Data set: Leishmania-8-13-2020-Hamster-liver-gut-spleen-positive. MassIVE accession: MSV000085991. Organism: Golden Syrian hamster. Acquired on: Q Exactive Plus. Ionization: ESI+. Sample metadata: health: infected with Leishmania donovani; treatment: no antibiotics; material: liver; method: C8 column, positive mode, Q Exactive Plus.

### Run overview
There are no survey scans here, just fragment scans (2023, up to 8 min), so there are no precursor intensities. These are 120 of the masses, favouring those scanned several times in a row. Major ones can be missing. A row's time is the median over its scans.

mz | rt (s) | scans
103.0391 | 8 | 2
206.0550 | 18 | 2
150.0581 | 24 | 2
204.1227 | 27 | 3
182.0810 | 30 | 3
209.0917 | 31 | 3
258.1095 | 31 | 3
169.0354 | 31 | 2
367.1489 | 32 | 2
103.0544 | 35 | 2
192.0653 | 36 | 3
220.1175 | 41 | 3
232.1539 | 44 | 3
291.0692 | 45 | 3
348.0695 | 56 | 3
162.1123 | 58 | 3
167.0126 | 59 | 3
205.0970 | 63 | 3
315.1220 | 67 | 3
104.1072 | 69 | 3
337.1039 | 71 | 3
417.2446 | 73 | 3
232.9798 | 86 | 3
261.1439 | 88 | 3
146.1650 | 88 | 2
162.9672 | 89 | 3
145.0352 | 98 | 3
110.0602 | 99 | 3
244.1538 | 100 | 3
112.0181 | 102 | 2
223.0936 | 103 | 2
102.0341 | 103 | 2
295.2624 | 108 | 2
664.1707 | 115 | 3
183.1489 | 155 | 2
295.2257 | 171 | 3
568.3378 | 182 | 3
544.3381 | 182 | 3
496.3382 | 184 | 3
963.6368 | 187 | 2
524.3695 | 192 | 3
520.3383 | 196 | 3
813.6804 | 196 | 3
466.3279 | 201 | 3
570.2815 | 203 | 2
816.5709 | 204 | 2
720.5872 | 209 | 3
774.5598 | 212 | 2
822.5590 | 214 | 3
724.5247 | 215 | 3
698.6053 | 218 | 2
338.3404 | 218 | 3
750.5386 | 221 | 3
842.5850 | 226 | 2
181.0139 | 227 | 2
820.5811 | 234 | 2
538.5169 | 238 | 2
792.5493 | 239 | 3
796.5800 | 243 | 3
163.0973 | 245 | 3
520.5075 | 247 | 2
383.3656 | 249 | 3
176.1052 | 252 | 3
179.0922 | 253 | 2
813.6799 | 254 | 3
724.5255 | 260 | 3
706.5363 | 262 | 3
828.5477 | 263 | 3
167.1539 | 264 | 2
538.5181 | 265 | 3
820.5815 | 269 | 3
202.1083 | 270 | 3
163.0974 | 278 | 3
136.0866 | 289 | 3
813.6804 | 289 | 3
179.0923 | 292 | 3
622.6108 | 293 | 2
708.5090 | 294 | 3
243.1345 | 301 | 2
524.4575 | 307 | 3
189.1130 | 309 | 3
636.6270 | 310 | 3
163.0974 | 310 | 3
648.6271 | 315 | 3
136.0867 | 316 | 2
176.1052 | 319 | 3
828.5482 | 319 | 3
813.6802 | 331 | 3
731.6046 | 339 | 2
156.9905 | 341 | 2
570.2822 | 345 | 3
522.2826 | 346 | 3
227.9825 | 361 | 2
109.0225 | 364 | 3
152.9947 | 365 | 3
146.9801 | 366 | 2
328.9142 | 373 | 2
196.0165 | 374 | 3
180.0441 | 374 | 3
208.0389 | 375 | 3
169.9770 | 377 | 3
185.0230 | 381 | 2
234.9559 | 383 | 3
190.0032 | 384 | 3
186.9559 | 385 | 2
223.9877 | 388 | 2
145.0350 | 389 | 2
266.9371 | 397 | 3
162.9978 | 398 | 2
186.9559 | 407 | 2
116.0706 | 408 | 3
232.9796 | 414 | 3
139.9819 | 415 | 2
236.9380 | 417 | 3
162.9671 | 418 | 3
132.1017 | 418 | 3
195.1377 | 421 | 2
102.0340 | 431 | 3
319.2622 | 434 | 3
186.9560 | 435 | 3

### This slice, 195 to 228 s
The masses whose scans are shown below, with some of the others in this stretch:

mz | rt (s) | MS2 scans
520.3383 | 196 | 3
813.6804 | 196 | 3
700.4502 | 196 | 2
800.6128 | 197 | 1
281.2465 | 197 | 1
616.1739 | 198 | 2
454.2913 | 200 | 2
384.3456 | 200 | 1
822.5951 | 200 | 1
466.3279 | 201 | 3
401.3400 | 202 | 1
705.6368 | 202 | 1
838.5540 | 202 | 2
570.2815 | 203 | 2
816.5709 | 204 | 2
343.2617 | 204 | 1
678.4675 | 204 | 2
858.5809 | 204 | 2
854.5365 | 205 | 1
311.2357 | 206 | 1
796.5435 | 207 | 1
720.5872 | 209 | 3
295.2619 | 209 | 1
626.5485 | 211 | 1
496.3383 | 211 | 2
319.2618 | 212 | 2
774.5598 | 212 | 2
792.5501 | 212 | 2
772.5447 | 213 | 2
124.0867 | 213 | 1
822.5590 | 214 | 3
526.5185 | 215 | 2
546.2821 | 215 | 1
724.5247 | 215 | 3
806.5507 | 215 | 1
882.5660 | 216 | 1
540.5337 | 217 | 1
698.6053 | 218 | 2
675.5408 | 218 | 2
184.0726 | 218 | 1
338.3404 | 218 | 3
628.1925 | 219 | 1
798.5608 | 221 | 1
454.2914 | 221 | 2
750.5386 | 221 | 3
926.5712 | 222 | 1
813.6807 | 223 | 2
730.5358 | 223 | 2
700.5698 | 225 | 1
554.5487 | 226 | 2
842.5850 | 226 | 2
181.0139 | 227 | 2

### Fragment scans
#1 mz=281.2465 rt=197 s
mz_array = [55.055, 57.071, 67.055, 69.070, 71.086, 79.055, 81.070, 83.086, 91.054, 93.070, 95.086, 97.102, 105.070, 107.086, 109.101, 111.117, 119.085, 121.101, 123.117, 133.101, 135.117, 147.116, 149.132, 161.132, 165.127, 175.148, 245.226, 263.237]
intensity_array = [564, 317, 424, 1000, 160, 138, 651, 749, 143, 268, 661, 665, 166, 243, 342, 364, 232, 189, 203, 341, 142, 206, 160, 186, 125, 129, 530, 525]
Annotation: The ion is C18H33O2+. Confidence 1.00. Likely class: Fatty Acyls.
Assigned peaks:
  55.055 = C4H7+
  57.071 = C4H9+
  67.055 = C5H7+
  69.070 = C5H9+
  71.086 = C5H11+
  79.055 = C6H7+
  81.070 = C6H9+
  83.086 = C6H11+
  91.054 = C7H7+
  93.070 = C7H9+
  95.086 = C7H11+
  97.102 = C7H13+
  105.070 = C8H9+
  107.086 = C8H11+
  109.101 = C8H13+
  111.117 = C8H15+
  119.085 = C9H11+
  121.101 = C9H13+
  123.117 = C9H15+
  133.101 = C10H13+
  135.117 = C10H15+
  147.116 = C11H15+
  149.132 = C11H17+
  165.127 = C11H17O+
  245.226 = C18H29+ loss of 2 H2O
  263.237 = C18H31O+ loss of H2O

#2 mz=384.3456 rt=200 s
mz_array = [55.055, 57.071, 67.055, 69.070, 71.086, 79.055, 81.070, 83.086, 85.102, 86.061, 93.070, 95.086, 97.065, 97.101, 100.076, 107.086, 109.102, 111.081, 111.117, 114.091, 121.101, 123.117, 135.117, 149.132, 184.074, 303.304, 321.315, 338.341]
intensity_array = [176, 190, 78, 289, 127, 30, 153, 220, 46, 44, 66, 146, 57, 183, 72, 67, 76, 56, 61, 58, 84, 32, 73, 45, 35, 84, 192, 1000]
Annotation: Ion C23H46NO3+, likely [M+H]+ of C23H45NO3; structure open. Confidence 0.95. Likely class: Fatty Acyls.
Assigned peaks:
  55.055 = C4H7+
  57.071 = C4H9+
  67.055 = C5H7+
  69.070 = C5H9+
  71.086 = C5H11+
  81.070 = C6H9+
  83.086 = C6H11+
  85.102 = C6H13+
  86.061 = C4H8NO+
  93.070 = C7H9+
  95.086 = C7H11+
  97.065 = C6H9O+
  97.101 = C7H13+
  100.076 = C5H10NO+
  107.086 = C8H11+
  109.102 = C8H13+
  111.081 = C7H11O+
  111.117 = C8H15+
  114.091 = C6H12NO+
  121.101 = C9H13+
  135.117 = C10H15+
  149.132 = C11H17+
  303.304 = C22H39+
  321.315 = C22H41O+ loss of CH5NO2
  338.341 = C22H44NO+ loss of CH2O2

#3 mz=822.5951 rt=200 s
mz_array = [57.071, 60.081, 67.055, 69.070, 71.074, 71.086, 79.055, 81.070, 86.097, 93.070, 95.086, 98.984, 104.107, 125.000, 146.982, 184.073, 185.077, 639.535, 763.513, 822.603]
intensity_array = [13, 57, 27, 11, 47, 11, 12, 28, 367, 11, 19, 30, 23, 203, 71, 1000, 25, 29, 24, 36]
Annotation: The ion is C45H86NNaO8P+. Confidence 0.97. Likely class: Glycerophospholipids. Another ion of the same compound would help confirm this.
Assigned peaks:
  60.081 = C3H10N+
  86.097 = C5H12N+
  146.982 = C2H5NaO4P+
  822.603 = precursor

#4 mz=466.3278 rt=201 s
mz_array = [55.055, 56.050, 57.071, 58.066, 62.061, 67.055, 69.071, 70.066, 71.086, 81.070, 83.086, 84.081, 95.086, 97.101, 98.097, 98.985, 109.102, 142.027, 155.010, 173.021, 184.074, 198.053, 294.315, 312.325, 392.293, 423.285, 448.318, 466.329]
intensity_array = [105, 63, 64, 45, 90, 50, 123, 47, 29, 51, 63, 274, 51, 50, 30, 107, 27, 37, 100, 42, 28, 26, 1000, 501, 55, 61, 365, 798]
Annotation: Ion C23H49NO6P+, likely [M+H]+ of C23H48NO6P; structure open. Confidence 0.97. Likely class: Glycerophospholipids.
Assigned peaks:
  55.055 = C4H7+
  56.050 = C3H6N+
  57.071 = C4H9+
  58.066 = C3H8N+
  62.061 = C2H8NO+
  67.055 = C5H7+
  69.071 = C5H9+
  70.066 = C4H8N+
  81.070 = C6H9+
  83.086 = C6H11+
  84.081 = C5H10N+
  95.086 = C7H11+
  97.101 = C7H13+
  98.985 = H4O4P+
  155.010 = C3H8O5P+
  173.021 = C3H10O6P+
  294.315 = C20H40N+
  312.325 = C20H42NO+
  392.293 = C20H43NO4P+ loss of C3H6O2
  448.318 = C23H47NO5P+ loss of H2O
  466.329 = precursor

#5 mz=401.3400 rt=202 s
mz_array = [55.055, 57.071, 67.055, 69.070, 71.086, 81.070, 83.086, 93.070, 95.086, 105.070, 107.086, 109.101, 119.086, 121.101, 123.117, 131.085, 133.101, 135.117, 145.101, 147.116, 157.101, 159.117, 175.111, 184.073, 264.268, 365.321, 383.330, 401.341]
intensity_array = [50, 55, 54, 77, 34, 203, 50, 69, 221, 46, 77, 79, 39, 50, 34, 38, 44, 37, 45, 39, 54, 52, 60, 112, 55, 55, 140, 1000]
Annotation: Formula only (level 4): ion C27H45O2+; adduct uncertain.
Assigned peaks:
  55.055 = C4H7+
  57.071 = C4H9+
  67.055 = C5H7+
  69.070 = C5H9+
  71.086 = C5H11+
  81.070 = C6H9+
  83.086 = C6H11+
  93.070 = C7H9+
  95.086 = C7H11+
  105.070 = C8H9+
  107.086 = C8H11+
  109.101 = C8H13+
  119.086 = C9H11+
  121.101 = C9H13+
  123.117 = C9H15+
  131.085 = C10H11+
  133.101 = C10H13+
  135.117 = C10H15+
  145.101 = C11H13+
  147.116 = C11H15+
  157.101 = C12H13+
  159.117 = C12H15+
  175.111 = C12H15O+
  365.321 = C27H41+ loss of 2 H2O
  383.330 = C27H43O+ loss of H2O
  401.341 = precursor

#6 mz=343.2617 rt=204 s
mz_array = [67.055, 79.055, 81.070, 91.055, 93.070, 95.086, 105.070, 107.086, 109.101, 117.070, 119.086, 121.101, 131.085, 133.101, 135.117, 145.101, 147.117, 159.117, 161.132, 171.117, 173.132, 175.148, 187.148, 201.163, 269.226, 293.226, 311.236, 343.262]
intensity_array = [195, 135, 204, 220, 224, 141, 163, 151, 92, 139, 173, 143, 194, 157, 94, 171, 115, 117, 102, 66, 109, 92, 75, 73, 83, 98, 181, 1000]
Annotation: The ion is C23H35O2+. Confidence 1.00. Likely class: Fatty Acyls.
Assigned peaks:
  67.055 = C5H7+
  79.055 = C6H7+
  81.070 = C6H9+
  91.055 = C7H7+
  93.070 = C7H9+
  95.086 = C7H11+
  105.070 = C8H9+
  107.086 = C8H11+
  109.101 = C8H13+
  117.070 = C9H9+
  119.086 = C9H11+
  121.101 = C9H13+
  131.085 = C10H11+
  133.101 = C10H13+
  135.117 = C10H15+
  145.101 = C11H13+
  147.117 = C11H15+
  159.117 = C12H15+
  161.132 = C12H17+
  171.117 = C13H15+
  173.132 = C13H17+
  175.148 = C13H19+
  187.148 = C14H19+
  201.163 = C15H21+
  269.226 = C20H29+ loss of C3H6O2
  293.226 = C22H29+
  311.236 = C22H31O+ loss of CH4O
  343.262 = precursor

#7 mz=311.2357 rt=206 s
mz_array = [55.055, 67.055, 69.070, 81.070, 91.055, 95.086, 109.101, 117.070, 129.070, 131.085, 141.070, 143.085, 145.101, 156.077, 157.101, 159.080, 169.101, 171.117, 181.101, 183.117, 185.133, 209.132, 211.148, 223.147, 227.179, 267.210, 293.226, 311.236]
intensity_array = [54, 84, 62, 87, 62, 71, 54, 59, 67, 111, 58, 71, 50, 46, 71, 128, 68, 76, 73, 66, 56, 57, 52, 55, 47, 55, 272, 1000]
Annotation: The ion is C22H31O+. Confidence 0.99.
Assigned peaks:
  55.055 = C4H7+
  67.055 = C5H7+
  69.070 = C5H9+
  81.070 = C6H9+
  91.055 = C7H7+
  95.086 = C7H11+
  109.101 = C8H13+
  117.070 = C9H9+
  129.070 = C10H9+
  131.085 = C10H11+
  141.070 = C11H9+
  143.085 = C11H11+
  145.101 = C11H13+
  157.101 = C12H13+
  159.080 = C11H11O+
  169.101 = C13H13+
  171.117 = C13H15+
  181.101 = C14H13+
  183.117 = C14H15+
  185.133 = C14H17+
  209.132 = C16H17+
  211.148 = C16H19+
  223.147 = C17H19+ loss of C5H12O
  227.179 = C17H23+ loss of C5H8O
  267.210 = C20H27+ loss of C2H4O
  293.226 = C22H29+ loss of H2O
  311.236 = precursor

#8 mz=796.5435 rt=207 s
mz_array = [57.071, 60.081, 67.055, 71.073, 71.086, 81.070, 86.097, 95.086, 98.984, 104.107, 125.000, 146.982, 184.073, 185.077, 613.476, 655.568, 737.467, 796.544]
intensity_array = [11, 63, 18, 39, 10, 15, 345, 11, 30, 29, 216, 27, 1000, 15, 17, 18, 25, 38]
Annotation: The ion is C42H80NNaO9P+. Confidence 0.93. Likely class: Glycerophospholipids. Another ion of the same compound would help confirm this.
Assigned peaks:
  60.081 = C3H10N+
  86.097 = C5H12N+
  796.544 = precursor

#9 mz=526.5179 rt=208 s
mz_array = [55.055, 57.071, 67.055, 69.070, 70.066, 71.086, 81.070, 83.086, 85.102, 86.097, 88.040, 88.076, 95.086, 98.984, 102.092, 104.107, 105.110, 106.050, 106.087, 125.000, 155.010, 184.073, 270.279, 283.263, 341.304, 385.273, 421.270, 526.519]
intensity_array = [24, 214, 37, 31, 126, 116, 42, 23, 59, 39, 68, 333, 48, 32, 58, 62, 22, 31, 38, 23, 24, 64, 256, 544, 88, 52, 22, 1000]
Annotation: The ion is C33H68NO3+. Confidence 0.98.
Assigned peaks:
  55.055 = C4H7+
  57.071 = C4H9+
  67.055 = C5H7+
  69.070 = C5H9+
  71.086 = C5H11+
  81.070 = C6H9+
  83.086 = C6H11+
  85.102 = C6H13+
  95.086 = C7H11+
  270.279 = C17H36NO+
  283.263 = C18H35O2+
  341.304 = C21H41O3+
  526.519 = precursor

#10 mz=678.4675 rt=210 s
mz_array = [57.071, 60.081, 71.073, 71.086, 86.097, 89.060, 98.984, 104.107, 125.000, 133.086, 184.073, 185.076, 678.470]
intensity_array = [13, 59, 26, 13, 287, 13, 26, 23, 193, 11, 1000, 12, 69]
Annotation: The ion is C35H69NO9P+. Confidence 0.98. Likely class: Glycerophospholipids.
Assigned peaks:
  60.081 = C3H10N+
  86.097 = C5H12N+
  125.000 = C2H6O4P+
  184.073 = C5H15NO4P+
  678.470 = precursor

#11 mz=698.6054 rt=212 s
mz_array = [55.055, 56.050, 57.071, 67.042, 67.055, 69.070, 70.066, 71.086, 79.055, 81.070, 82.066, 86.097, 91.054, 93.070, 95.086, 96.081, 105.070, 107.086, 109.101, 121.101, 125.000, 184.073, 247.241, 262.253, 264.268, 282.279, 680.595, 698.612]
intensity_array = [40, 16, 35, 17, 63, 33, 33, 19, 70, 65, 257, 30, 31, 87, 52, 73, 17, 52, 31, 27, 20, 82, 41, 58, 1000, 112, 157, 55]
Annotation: Best formula C45H79NO4 as [M+H]+; not identified further.
Assigned peaks:
  55.055 = C4H7+
  67.055 = C5H7+
  79.055 = C6H7+
  81.070 = C6H9+
  82.066 = C5H8N+
  93.070 = C7H9+
  95.086 = C7H11+
  96.081 = C6H10N+
  107.086 = C8H11+
  262.253 = C18H32N+
  264.268 = C18H34N+
  282.279 = C18H36NO+
  698.612 = precursor

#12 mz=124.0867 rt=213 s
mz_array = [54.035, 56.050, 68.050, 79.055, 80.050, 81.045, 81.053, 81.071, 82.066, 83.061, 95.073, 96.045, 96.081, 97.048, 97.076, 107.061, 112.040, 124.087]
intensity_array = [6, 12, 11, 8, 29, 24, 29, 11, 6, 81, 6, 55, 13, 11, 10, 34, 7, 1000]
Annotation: The ion is C6H10N3+. Confidence 1.00.
Assigned peaks:
  54.035 = C3H4N+ loss of C3H6N2
  56.050 = C3H6N+ loss of C3H4N2
  68.050 = C4H6N+ loss of C2H4N2
  80.050 = C5H6N+ loss of CH4N2
  81.045 = C4H5N2+ loss of C2H5N
  82.066 = C5H8N+ loss of CH2N2
  83.061 = C4H7N2+ loss of C2H3N
  97.076 = C5H9N2+ loss of HCN
  107.061 = C6H7N2+ loss of NH3
  124.087 = precursor

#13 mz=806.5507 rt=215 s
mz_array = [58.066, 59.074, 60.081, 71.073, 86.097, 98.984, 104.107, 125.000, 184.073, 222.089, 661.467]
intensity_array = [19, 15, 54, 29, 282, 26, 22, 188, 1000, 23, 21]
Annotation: The ion is C42H81NO11P+. Confidence 0.96. Likely class: Glycerophospholipids.
Assigned peaks:
  60.081 = C3H10N+
  86.097 = C5H12N+
  125.000 = C2H6O4P+
  184.073 = C5H15NO4P+

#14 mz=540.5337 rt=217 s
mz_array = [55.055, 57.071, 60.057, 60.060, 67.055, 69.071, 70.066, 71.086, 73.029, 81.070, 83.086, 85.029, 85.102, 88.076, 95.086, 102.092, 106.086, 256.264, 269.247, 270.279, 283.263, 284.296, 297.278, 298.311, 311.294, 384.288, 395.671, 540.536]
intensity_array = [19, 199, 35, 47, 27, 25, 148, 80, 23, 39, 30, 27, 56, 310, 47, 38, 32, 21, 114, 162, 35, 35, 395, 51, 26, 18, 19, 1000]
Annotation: The ion is C34H70NO3+. Confidence 0.97.
Assigned peaks:
  55.055 = C4H7+
  57.071 = C4H9+
  67.055 = C5H7+
  69.071 = C5H9+
  70.066 = C4H8N+
  71.086 = C5H11+
  73.029 = C3H5O2+
  81.070 = C6H9+
  83.086 = C6H11+
  85.029 = C4H5O2+
  85.102 = C6H13+
  88.076 = C4H10NO+
  95.086 = C7H11+
  102.092 = C5H12NO+
  106.086 = C4H12NO2+
  256.264 = C16H34NO+
  269.247 = C17H33O2+
  270.279 = C17H36NO+
  283.263 = C18H35O2+
  284.296 = C18H38NO+
  297.278 = C19H37O2+
  298.311 = C19H40NO+
  311.294 = C20H39O2+
  540.536 = precursor

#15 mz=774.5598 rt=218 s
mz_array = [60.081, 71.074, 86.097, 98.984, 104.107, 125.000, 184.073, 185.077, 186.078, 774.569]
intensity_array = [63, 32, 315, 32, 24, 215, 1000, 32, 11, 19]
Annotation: The ion is C42H81NO9P+. Confidence 0.95. Likely class: Glycerophospholipids.
Assigned peaks:
  60.081 = C3H10N+
  86.097 = C5H12N+
  125.000 = C2H6O4P+
  184.073 = C5H15NO4P+
  774.569 = precursor

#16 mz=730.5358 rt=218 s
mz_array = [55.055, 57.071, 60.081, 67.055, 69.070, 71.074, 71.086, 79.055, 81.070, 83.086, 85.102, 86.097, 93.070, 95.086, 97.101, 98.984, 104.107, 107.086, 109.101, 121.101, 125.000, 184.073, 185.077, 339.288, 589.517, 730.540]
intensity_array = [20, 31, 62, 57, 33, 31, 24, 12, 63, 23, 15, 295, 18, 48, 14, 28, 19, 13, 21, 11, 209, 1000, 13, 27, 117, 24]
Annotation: The ion is C40H77NO8P+. Confidence 1.00. Likely class: Glycerophospholipids.
Assigned peaks:
  60.081 = C3H10N+
  67.055 = C5H7+
  81.070 = C6H9+
  86.097 = C5H12N+
  95.086 = C7H11+
  125.000 = C2H6O4P+
  184.073 = C5H15NO4P+
  730.540 = precursor

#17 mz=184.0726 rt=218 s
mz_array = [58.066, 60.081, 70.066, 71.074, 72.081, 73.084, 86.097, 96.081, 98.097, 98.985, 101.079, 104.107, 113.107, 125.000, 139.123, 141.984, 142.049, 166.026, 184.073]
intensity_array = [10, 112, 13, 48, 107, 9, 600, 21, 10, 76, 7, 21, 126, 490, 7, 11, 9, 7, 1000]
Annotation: The ion is C5H15NO4P+. May be an in-source fragment. Confidence 1.00.
Assigned peaks:
  60.081 = C3H10N+
  72.081 = C4H10N+
  86.097 = C5H12N+ loss of H3PO4
  98.985 = H4O4P+ loss of C5H11N
  125.000 = C2H6O4P+ loss of C3H9N
  184.073 = precursor

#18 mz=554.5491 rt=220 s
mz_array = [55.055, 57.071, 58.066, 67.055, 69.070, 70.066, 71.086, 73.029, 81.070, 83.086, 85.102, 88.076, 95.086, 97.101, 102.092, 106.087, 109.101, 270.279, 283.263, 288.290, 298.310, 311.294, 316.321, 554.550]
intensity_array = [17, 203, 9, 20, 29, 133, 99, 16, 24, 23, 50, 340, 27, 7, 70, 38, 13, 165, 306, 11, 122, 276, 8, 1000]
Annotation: The ion is C35H72NO3+. Confidence 0.99.
Assigned peaks:
  55.055 = C4H7+
  57.071 = C4H9+
  67.055 = C5H7+
  69.070 = C5H9+
  71.086 = C5H11+
  73.029 = C3H5O2+
  81.070 = C6H9+
  83.086 = C6H11+
  85.102 = C6H13+
  95.086 = C7H11+
  270.279 = C17H36NO+
  283.263 = C18H35O2+
  298.310 = C19H40NO+
  311.294 = C20H39O2+
  554.550 = precursor

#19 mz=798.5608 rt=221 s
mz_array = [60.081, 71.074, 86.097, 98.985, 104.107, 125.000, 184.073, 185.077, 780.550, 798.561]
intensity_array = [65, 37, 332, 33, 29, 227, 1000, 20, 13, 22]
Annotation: Lipid PC 36:4;O (C44H80NO9P, [M+H]+); chains and positions are not fixed. Confidence 0.95.
Assigned peaks:
  60.081 = C3H10N+
  86.097 = C5H12N+
  125.000 = C2H6O4P+
  184.073 = C5H15NO4P+
  798.561 = precursor

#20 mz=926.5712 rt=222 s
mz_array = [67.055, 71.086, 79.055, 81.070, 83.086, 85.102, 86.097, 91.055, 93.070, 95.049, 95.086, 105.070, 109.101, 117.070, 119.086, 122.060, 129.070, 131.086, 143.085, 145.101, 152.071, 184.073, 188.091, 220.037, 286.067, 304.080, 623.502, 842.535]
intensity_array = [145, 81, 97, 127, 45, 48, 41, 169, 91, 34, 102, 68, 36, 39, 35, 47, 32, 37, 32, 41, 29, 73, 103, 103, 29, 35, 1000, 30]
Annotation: Ion C49H85NO13P+, likely [M+H]+ of C49H84NO13P; structure open. Confidence 0.92. Likely class: Glycerophospholipids.
Assigned peaks:
  67.055 = C5H7+
  71.086 = C5H11+
  79.055 = C6H7+
  81.070 = C6H9+
  83.086 = C6H11+
  85.102 = C6H13+
  86.097 = C5H12N+
  91.055 = C7H7+
  93.070 = C7H9+
  95.086 = C7H11+
  105.070 = C8H9+
  122.060 = C7H8NO+
  145.101 = C11H13+
  184.073 = C5H15NO4P+
  188.091 = C8H14NO4+
  220.037 = C7H11NO5P+
Chance of each structure for C49H84NO13P [M+H]+:
  CCC=CCC=CCC=CCC=CCC=CCC=CCCC(=O)OC(COC(=O)CCCCCCCCCCCCCCC)COP(=O)(O)OCCNCC1(O)OCC(O)C(O)C1O: 47%
  none of these: 53%

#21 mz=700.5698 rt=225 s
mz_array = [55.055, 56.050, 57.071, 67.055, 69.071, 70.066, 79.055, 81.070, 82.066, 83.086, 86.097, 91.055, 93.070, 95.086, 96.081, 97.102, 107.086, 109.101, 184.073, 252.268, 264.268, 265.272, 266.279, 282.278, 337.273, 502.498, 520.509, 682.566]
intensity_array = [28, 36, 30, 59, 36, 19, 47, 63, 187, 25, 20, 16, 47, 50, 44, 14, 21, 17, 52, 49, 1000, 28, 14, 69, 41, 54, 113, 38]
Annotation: HexCer 18:1;O2/16:0, C40H77NO8, [M+H]+; hexosylceramide by its class-specific fragments. Double-bond positions are not determined.
Assigned peaks:
  67.055 = C5H7+
  79.055 = C6H7+
  81.070 = C6H9+
  82.066 = C5H8N+
  93.070 = C7H9+
  95.086 = C7H11+
  96.081 = C6H10N+
  252.268 = C17H34N+
  264.268 = C18H34N+
  337.273 = C21H37O3+
  502.498 = C34H64NO+
  520.509 = C34H66NO2+

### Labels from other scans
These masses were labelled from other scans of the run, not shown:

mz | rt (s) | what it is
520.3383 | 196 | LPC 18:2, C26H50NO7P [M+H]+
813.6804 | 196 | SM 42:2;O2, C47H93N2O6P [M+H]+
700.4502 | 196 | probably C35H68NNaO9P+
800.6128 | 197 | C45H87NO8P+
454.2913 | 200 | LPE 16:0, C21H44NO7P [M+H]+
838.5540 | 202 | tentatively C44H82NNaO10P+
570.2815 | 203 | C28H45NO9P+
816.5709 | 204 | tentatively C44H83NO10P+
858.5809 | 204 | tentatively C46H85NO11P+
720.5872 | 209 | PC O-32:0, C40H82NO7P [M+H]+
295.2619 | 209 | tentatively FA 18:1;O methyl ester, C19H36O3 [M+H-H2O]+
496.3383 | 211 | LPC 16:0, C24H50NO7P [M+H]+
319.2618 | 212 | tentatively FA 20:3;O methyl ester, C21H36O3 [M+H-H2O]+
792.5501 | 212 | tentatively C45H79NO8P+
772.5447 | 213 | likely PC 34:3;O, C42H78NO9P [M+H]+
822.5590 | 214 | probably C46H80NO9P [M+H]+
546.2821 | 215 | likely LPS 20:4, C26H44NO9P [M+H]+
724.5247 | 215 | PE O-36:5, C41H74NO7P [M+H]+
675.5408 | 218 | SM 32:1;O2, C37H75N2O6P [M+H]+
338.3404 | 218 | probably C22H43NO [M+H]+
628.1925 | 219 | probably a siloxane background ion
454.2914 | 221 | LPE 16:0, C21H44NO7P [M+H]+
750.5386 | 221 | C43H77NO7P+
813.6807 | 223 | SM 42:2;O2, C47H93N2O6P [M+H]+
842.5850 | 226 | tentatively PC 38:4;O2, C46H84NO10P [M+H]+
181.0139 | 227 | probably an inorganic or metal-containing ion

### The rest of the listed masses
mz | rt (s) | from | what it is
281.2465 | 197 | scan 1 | C18H33O2+
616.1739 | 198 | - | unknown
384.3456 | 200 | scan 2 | probably C23H45NO3 [M+H]+
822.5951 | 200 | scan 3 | probably C45H86NNaO8P+
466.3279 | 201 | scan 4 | probably C23H48NO6P [M+H]+
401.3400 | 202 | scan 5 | C27H45O2+
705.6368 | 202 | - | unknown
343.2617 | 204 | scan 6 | C23H35O2+
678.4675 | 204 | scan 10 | C35H69NO9P+
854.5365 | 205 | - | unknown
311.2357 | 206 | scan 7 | C22H31O+
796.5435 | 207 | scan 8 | probably C42H80NNaO9P+
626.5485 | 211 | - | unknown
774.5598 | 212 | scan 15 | C42H81NO9P+
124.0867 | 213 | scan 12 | C6H10N3+
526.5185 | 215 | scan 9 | C33H68NO3+
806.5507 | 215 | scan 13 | C42H81NO11P+
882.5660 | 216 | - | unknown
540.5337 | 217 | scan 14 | C34H70NO3+
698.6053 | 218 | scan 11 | probably C45H79NO4 [M+H]+
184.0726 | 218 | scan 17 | C5H15NO4P+
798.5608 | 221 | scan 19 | PC 36:4;O, C44H80NO9P [M+H]+
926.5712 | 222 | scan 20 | probably C49H84NO13P [M+H]+
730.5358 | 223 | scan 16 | C40H77NO8P+
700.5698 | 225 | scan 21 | HexCer 18:1;O2/16:0, C40H77NO8 [M+H]+
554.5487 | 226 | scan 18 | C35H72NO3+